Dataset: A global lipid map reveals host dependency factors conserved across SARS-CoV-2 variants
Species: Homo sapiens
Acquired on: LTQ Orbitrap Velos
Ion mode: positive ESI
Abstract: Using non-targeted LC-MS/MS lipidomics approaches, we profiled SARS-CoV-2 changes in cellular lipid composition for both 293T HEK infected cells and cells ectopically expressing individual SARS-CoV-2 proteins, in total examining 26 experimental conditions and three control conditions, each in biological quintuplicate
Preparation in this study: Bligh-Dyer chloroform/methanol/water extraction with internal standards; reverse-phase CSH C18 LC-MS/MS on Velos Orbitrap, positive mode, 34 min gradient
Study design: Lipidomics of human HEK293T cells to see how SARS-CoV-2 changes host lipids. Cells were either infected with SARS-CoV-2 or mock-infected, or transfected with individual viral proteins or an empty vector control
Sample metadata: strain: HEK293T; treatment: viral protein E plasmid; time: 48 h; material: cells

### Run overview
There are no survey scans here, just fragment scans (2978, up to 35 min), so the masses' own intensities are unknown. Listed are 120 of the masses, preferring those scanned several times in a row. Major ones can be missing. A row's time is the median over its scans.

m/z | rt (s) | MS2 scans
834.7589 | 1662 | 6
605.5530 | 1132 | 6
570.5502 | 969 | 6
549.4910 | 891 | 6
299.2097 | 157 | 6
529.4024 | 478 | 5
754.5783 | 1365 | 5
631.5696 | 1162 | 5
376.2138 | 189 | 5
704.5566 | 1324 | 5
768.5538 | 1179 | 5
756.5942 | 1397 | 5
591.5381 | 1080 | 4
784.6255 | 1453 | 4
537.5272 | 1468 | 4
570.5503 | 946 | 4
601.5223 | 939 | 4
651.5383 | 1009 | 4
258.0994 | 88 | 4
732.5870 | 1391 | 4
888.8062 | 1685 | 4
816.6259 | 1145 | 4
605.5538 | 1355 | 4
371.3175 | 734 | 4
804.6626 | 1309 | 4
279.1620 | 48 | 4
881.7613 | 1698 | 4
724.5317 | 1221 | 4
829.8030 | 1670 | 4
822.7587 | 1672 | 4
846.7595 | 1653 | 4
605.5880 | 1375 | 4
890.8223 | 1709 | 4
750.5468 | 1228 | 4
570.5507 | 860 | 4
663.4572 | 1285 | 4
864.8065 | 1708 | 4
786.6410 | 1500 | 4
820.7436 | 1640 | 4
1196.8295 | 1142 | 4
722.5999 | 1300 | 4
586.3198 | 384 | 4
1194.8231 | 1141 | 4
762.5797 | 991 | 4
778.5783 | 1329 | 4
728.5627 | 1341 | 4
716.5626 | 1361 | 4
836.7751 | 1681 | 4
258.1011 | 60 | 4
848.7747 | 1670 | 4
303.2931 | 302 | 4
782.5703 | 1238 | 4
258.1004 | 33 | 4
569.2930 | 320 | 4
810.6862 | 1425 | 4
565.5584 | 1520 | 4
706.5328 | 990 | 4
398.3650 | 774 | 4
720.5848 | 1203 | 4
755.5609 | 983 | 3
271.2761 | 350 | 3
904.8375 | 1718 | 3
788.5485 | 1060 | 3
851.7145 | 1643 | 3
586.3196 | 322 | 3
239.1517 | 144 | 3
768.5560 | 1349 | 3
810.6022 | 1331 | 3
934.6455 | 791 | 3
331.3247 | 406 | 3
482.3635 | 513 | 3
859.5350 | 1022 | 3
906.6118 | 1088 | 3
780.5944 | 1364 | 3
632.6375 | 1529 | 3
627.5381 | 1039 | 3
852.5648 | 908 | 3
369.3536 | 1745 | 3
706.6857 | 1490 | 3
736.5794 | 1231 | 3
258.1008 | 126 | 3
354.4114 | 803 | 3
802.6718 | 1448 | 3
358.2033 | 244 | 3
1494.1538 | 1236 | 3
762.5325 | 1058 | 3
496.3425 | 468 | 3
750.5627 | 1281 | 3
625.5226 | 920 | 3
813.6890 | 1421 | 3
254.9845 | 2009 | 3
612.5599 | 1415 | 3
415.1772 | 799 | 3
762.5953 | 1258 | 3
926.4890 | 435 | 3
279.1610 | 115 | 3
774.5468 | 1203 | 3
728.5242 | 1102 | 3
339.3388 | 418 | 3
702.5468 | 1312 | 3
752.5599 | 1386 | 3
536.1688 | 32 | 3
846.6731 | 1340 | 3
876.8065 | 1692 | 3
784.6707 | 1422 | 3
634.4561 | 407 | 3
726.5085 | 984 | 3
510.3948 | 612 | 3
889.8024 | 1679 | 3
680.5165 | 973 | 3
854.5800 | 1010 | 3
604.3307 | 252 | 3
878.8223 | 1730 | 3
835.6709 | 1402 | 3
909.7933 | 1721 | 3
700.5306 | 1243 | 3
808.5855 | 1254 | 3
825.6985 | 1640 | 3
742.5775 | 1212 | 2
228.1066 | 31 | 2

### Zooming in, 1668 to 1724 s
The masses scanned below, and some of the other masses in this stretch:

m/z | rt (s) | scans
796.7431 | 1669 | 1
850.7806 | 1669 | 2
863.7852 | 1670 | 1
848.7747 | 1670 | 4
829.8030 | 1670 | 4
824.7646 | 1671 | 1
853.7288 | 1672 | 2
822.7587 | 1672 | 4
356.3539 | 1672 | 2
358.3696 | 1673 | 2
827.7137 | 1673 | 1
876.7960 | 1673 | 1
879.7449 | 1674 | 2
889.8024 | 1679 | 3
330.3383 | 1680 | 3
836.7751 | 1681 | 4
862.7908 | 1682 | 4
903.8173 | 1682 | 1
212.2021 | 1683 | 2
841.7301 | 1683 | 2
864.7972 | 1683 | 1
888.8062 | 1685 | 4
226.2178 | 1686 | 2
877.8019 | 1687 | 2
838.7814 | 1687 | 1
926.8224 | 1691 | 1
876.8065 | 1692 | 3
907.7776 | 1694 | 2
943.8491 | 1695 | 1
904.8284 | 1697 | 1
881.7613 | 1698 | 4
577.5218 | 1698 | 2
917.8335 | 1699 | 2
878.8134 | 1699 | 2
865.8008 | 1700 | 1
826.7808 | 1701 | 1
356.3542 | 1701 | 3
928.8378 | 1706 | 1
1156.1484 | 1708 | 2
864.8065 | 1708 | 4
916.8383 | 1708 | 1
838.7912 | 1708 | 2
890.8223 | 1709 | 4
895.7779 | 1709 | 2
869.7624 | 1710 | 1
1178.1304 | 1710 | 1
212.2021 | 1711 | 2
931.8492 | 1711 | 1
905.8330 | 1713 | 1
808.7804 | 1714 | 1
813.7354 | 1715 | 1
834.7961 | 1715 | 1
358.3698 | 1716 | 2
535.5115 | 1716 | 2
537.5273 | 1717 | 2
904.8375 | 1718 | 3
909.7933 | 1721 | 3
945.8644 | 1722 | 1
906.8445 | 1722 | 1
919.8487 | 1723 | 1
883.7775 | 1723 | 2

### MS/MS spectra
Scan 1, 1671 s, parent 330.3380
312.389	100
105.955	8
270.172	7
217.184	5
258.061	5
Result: Tentative composition C20H44NO2+. Much of the strong signal is not assigned to this ion.

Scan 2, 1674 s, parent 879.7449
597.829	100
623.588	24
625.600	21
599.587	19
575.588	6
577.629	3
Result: Composition C55H100NaO6+; not identified further. This scan alone may not settle the call. Much of the strong signal is not assigned to this ion.

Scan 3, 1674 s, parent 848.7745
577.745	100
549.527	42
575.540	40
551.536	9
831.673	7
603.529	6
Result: Tentative composition C53H102NO6+.

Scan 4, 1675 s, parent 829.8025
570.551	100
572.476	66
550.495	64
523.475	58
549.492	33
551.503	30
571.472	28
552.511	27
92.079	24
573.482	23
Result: Unknown.

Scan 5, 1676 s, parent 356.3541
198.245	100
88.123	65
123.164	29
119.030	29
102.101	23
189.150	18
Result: Composition C22H46NO2+; not identified further.

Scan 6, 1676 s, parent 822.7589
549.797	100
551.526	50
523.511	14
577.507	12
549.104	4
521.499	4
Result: Tentative composition C51H100NO6+. Much of the strong signal is not assigned to this ion.

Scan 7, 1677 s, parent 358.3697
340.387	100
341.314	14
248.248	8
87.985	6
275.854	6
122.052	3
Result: Tentative composition C22H48NO2+.

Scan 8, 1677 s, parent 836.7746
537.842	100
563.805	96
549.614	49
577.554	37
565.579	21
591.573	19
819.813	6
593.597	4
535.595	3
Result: Tentative composition C52H102NO6+. This scan alone may not settle the call. Much of the strong signal is not assigned to this ion.

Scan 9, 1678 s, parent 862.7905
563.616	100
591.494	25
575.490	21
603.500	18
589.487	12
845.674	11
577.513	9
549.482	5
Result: Likely formula C54H100O6 ([M+NH4]+, ion C54H104NO6+). Confidence 0.82.
Annotated peaks: 563.616 = C39H79O+

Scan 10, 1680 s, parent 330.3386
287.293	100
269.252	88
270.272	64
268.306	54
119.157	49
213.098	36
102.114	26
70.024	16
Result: Tentative composition C20H44NO2+. Much of the strong signal is not assigned to this ion.

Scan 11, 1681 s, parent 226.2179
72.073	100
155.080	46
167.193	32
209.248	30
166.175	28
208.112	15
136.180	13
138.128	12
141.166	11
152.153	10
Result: Tentative composition C14H28NO+. This scan alone may not settle the call. Much of the strong signal is not assigned to this ion.

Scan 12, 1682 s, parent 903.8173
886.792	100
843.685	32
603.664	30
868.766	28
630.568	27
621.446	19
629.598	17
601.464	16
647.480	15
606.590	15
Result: Tentative composition C56H107N2O6+. Another ion of the same compound would help confirm this.

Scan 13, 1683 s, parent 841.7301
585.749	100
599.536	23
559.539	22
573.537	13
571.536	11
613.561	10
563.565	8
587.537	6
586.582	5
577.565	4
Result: Composition C52H98NaO6+; not identified further. This scan alone may not settle the call. Much of the strong signal is not assigned to this ion.

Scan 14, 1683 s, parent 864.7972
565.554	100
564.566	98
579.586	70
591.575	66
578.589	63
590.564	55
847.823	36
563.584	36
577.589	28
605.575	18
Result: Tentative composition C54H104NO6+. What was isolated is the M+2 isotope of that ion.

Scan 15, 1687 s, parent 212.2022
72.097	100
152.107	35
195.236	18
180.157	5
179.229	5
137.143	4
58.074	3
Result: Tentative composition C13H26NO+. Much of the strong signal is not assigned to this ion.

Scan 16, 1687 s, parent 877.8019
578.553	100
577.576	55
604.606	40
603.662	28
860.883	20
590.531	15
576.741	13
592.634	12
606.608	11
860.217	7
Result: Tentative composition C54H105N2O6+. This scan alone may not settle the call. Confidence 0.72.
Annotated peaks: 604.606 = C40H78NO2+; 590.531 = C38H70O4+•; 578.553 = C37H72NO3+

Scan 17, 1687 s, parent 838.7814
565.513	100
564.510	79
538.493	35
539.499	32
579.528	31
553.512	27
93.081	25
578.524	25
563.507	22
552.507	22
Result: Tentative composition C52H102NO6+. What was isolated is the M+2 isotope of that ion.

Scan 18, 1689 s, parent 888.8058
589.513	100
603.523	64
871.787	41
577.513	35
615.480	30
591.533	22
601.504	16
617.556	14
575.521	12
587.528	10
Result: Composition C56H106NO6+; not identified further.

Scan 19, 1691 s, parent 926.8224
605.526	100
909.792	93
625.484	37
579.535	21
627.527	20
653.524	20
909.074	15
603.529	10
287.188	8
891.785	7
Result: Tentative composition C59H108NO6+. Much of the strong signal is not assigned to this ion.

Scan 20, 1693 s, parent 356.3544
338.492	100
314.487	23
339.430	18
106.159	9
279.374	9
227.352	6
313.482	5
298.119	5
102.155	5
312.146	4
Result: Composition C22H46NO2+; not identified further. This scan alone may not settle the call. Much of the strong signal is not assigned to this ion.

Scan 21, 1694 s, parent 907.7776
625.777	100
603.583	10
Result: Composition C57H104NaO6+; not identified further. This scan alone may not settle the call.

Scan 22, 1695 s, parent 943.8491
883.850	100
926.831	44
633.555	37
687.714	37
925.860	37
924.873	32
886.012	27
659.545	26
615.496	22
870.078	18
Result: Tentative composition C59H111N2O6+. Another ion of the same compound would help confirm this.

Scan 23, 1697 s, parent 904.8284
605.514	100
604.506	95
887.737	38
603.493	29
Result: Composition C57H108NO6+; not identified further. What was isolated is the M+2 isotope of that ion.

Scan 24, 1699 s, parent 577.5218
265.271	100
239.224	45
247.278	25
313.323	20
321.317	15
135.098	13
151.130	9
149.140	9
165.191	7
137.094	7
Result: Composition C37H69O4+; not identified further. This scan alone may not settle the call. Much of the strong signal is not assigned to this ion.

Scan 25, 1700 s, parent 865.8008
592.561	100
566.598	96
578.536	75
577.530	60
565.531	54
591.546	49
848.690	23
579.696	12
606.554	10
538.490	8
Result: Tentative composition C53H105N2O6+. This scan alone may not settle the call.

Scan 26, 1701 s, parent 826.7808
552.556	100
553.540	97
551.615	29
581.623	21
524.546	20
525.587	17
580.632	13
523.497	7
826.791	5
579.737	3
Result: Tentative composition C51H102NO6+. What was isolated is the M+2 isotope of that ion.

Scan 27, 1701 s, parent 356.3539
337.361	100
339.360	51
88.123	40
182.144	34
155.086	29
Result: Tentative composition C22H46NO2+.

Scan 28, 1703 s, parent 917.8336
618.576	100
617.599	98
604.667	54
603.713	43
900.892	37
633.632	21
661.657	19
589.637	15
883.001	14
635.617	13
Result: Tentative composition C57H109N2O6+. Another ion of the same compound would help confirm this.

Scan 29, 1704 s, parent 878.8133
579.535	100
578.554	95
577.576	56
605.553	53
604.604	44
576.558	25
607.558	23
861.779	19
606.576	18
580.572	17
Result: Tentative composition C55H106NO6+. What was isolated is the M+2 isotope of that ion.

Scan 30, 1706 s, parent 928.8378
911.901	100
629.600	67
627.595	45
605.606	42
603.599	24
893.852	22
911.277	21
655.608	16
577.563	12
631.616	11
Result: Tentative composition C59H110NO6+. Confidence 0.84.
Annotated peaks: 655.608 = C44H79O3+; 627.595 = C39H79O5+; 605.606 = C44H77+; 577.563 = C41H71N+•

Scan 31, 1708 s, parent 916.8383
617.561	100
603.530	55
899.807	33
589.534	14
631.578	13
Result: Composition C58H110NO6+; not identified further. Confidence 0.99.

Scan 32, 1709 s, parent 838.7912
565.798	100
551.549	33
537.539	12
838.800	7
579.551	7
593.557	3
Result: Composition C52H104NO6+; not identified further. Much of the strong signal is not assigned to this ion.

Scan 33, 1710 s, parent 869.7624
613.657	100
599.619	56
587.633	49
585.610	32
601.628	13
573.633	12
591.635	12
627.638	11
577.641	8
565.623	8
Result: Composition C54H102NaO6+; not identified further. This scan alone may not settle the call.

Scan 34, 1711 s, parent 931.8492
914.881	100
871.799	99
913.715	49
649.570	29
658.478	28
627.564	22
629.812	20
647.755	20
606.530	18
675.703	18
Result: Composition C58H111N2O6+; not identified further. Another ion of the same compound would help confirm this.

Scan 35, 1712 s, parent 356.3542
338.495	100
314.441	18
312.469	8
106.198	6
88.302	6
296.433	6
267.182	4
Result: Tentative composition C22H46NO2+. This scan alone may not settle the call. Much of the strong signal is not assigned to this ion.

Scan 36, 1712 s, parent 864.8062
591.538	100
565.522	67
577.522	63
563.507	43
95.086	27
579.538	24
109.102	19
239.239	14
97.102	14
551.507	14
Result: Lipid: TG 51:1 (C54H102O6, [M+NH4]+).
Annotated peaks: 591.538 = C38H71O4+; 579.538 = C37H71O4+; 577.522 = C37H69O4+; 565.522 = C36H69O4+; 563.507 = C36H67O4+; 551.507 = C35H67O4+; 239.239 = C16H31O+; 109.102 = C8H13+; 97.102 = C7H13+; 95.086 = C7H11+

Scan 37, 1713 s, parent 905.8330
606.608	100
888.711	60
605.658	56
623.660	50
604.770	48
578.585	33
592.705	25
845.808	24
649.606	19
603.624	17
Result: Tentative composition C56H109N2O6+. Another ion of the same compound would help confirm this.

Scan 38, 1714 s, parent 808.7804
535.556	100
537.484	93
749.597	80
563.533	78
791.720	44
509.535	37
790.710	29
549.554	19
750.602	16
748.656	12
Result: Tentative composition C51H102NO5+. This scan alone may not settle the call.

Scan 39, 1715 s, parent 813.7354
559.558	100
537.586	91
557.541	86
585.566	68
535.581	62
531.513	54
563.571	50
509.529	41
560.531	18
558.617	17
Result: Tentative composition C51H98NaO5+. Another ion of the same compound would help confirm this.

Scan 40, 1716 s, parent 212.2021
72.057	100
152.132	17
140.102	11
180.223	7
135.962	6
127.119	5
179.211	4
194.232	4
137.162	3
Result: Tentative composition C13H26NO+. This scan alone may not settle the call. Confidence 0.86.

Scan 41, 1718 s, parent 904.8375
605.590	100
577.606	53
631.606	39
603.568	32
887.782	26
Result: Likely formula C57H106O6 ([M+NH4]+, ion C57H110NO6+). Confidence 0.80.
Annotated peaks: 631.606 = C42H79O3+; 605.590 = C40H77O3+

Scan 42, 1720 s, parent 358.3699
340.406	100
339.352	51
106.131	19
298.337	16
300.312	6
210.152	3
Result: Tentative composition C22H48NO2+.

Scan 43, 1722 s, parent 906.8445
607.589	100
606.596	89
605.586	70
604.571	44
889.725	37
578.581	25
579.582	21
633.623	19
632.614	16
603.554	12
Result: Composition C57H110NO6+; not identified further. What was isolated is the M+2 isotope of that ion.

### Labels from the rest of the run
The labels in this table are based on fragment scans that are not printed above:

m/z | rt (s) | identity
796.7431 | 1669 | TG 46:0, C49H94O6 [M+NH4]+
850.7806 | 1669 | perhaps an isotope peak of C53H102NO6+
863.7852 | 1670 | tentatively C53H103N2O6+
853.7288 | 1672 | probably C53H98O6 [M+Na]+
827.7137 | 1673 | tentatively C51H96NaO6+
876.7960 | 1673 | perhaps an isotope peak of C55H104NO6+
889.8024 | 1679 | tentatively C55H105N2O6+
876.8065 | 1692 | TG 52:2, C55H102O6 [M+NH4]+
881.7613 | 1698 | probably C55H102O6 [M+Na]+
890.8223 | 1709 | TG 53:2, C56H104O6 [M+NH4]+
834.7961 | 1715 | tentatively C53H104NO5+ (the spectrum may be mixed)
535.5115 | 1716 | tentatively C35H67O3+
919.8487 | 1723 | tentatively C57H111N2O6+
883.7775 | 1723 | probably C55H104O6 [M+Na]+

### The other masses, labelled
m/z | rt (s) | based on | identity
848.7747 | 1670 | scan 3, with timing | probably [M+NH4]+ of the molecule that gives 853.7288 (C53H98O6)
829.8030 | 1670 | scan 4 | unassigned
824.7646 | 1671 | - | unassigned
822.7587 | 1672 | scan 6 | tentatively C51H100NO6+ (the spectrum may be mixed)
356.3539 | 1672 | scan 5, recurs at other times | probably C22H46NO2+ (perhaps background, or a peak's tail)
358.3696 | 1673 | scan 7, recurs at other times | tentatively C22H48NO2+ (perhaps background, or a peak's tail)
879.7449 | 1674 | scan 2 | probably C55H100NaO6+ (the spectrum may be mixed)
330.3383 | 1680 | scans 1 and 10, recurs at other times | tentatively C20H44NO2+ (the spectrum may be mixed) (perhaps background, or a peak's tail)
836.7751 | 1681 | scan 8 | tentatively C52H102NO6+ (the spectrum may be mixed)
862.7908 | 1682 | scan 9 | probably C54H100O6 [M+NH4]+
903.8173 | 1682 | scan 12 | tentatively C56H107N2O6+
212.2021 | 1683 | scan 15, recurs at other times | tentatively C13H26NO+ (the spectrum may be mixed) (perhaps background, or a peak's tail)
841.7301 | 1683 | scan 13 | probably C52H98NaO6+ (the spectrum may be mixed)
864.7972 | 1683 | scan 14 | perhaps an isotope peak of C54H104NO6+
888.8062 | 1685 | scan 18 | probably C56H106NO6+
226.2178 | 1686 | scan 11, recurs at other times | tentatively C14H28NO+ (the spectrum may be mixed) (perhaps background, or a peak's tail)
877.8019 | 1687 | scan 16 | tentatively C54H105N2O6+
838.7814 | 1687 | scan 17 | perhaps an isotope peak of C52H102NO6+
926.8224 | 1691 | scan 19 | tentatively C59H108NO6+ (the spectrum may be mixed)
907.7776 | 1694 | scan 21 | probably C57H104NaO6+
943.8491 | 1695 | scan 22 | tentatively C59H111N2O6+
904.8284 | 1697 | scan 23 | perhaps an isotope peak of C57H108NO6+
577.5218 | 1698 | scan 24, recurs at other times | probably C37H69O4+ (the spectrum may be mixed) (perhaps background, or a peak's tail)
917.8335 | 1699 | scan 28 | tentatively C57H109N2O6+
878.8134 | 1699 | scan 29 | perhaps an isotope peak of C55H106NO6+
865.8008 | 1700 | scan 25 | tentatively C53H105N2O6+
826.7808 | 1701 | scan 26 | perhaps an isotope peak of C51H102NO6+
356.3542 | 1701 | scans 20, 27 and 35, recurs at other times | probably C22H46NO2+ (the spectrum may be mixed) (perhaps background, or a peak's tail)
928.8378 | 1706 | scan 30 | tentatively C59H110NO6+
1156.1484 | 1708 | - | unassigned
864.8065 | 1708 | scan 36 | TG 51:1, C54H102O6 [M+NH4]+
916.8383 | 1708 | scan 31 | C58H110NO6+
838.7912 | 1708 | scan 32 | probably C52H104NO6+ (the spectrum may be mixed)
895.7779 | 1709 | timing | probably [M+Na]+ of the molecule that gives 890.8223 (TG 53:2)
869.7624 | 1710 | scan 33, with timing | probably [M+Na]+ of the molecule that gives 864.8065 (TG 51:1)
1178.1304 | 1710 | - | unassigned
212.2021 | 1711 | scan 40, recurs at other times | tentatively C13H26NO+ (perhaps background, or a peak's tail)
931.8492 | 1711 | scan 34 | probably C58H111N2O6+
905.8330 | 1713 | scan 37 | tentatively C56H109N2O6+
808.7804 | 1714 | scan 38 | tentatively C51H102NO5+
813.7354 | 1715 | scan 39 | tentatively C51H98NaO5+
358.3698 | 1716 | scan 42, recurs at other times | tentatively C22H48NO2+ (perhaps background, or a peak's tail)
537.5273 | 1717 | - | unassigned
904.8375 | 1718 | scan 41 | probably C57H106O6 [M+NH4]+
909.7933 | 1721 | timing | probably [M+Na]+ of the molecule that gives 904.8375 (C57H106O6)
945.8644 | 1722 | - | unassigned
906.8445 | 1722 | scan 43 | perhaps an isotope peak of C57H110NO6+

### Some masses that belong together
- At 1672 s, 2 masses probably come from one molecule, C53H98O6: 853.7288 [M+Na]+ and 848.7747 [M+NH4]+.
- At 1708 s, 2 masses probably come from one molecule, TG 51:1 (C54H102O6): 864.8065 [M+NH4]+ and 869.7624 [M+Na]+.
- At 1709 s, 2 masses probably come from one molecule, TG 53:2 (C56H104O6): 890.8223 [M+NH4]+ and 895.7779 [M+Na]+.
- At 1718 s, 2 masses probably come from one molecule, C57H106O6: 904.8375 [M+NH4]+ and 909.7933 [M+Na]+.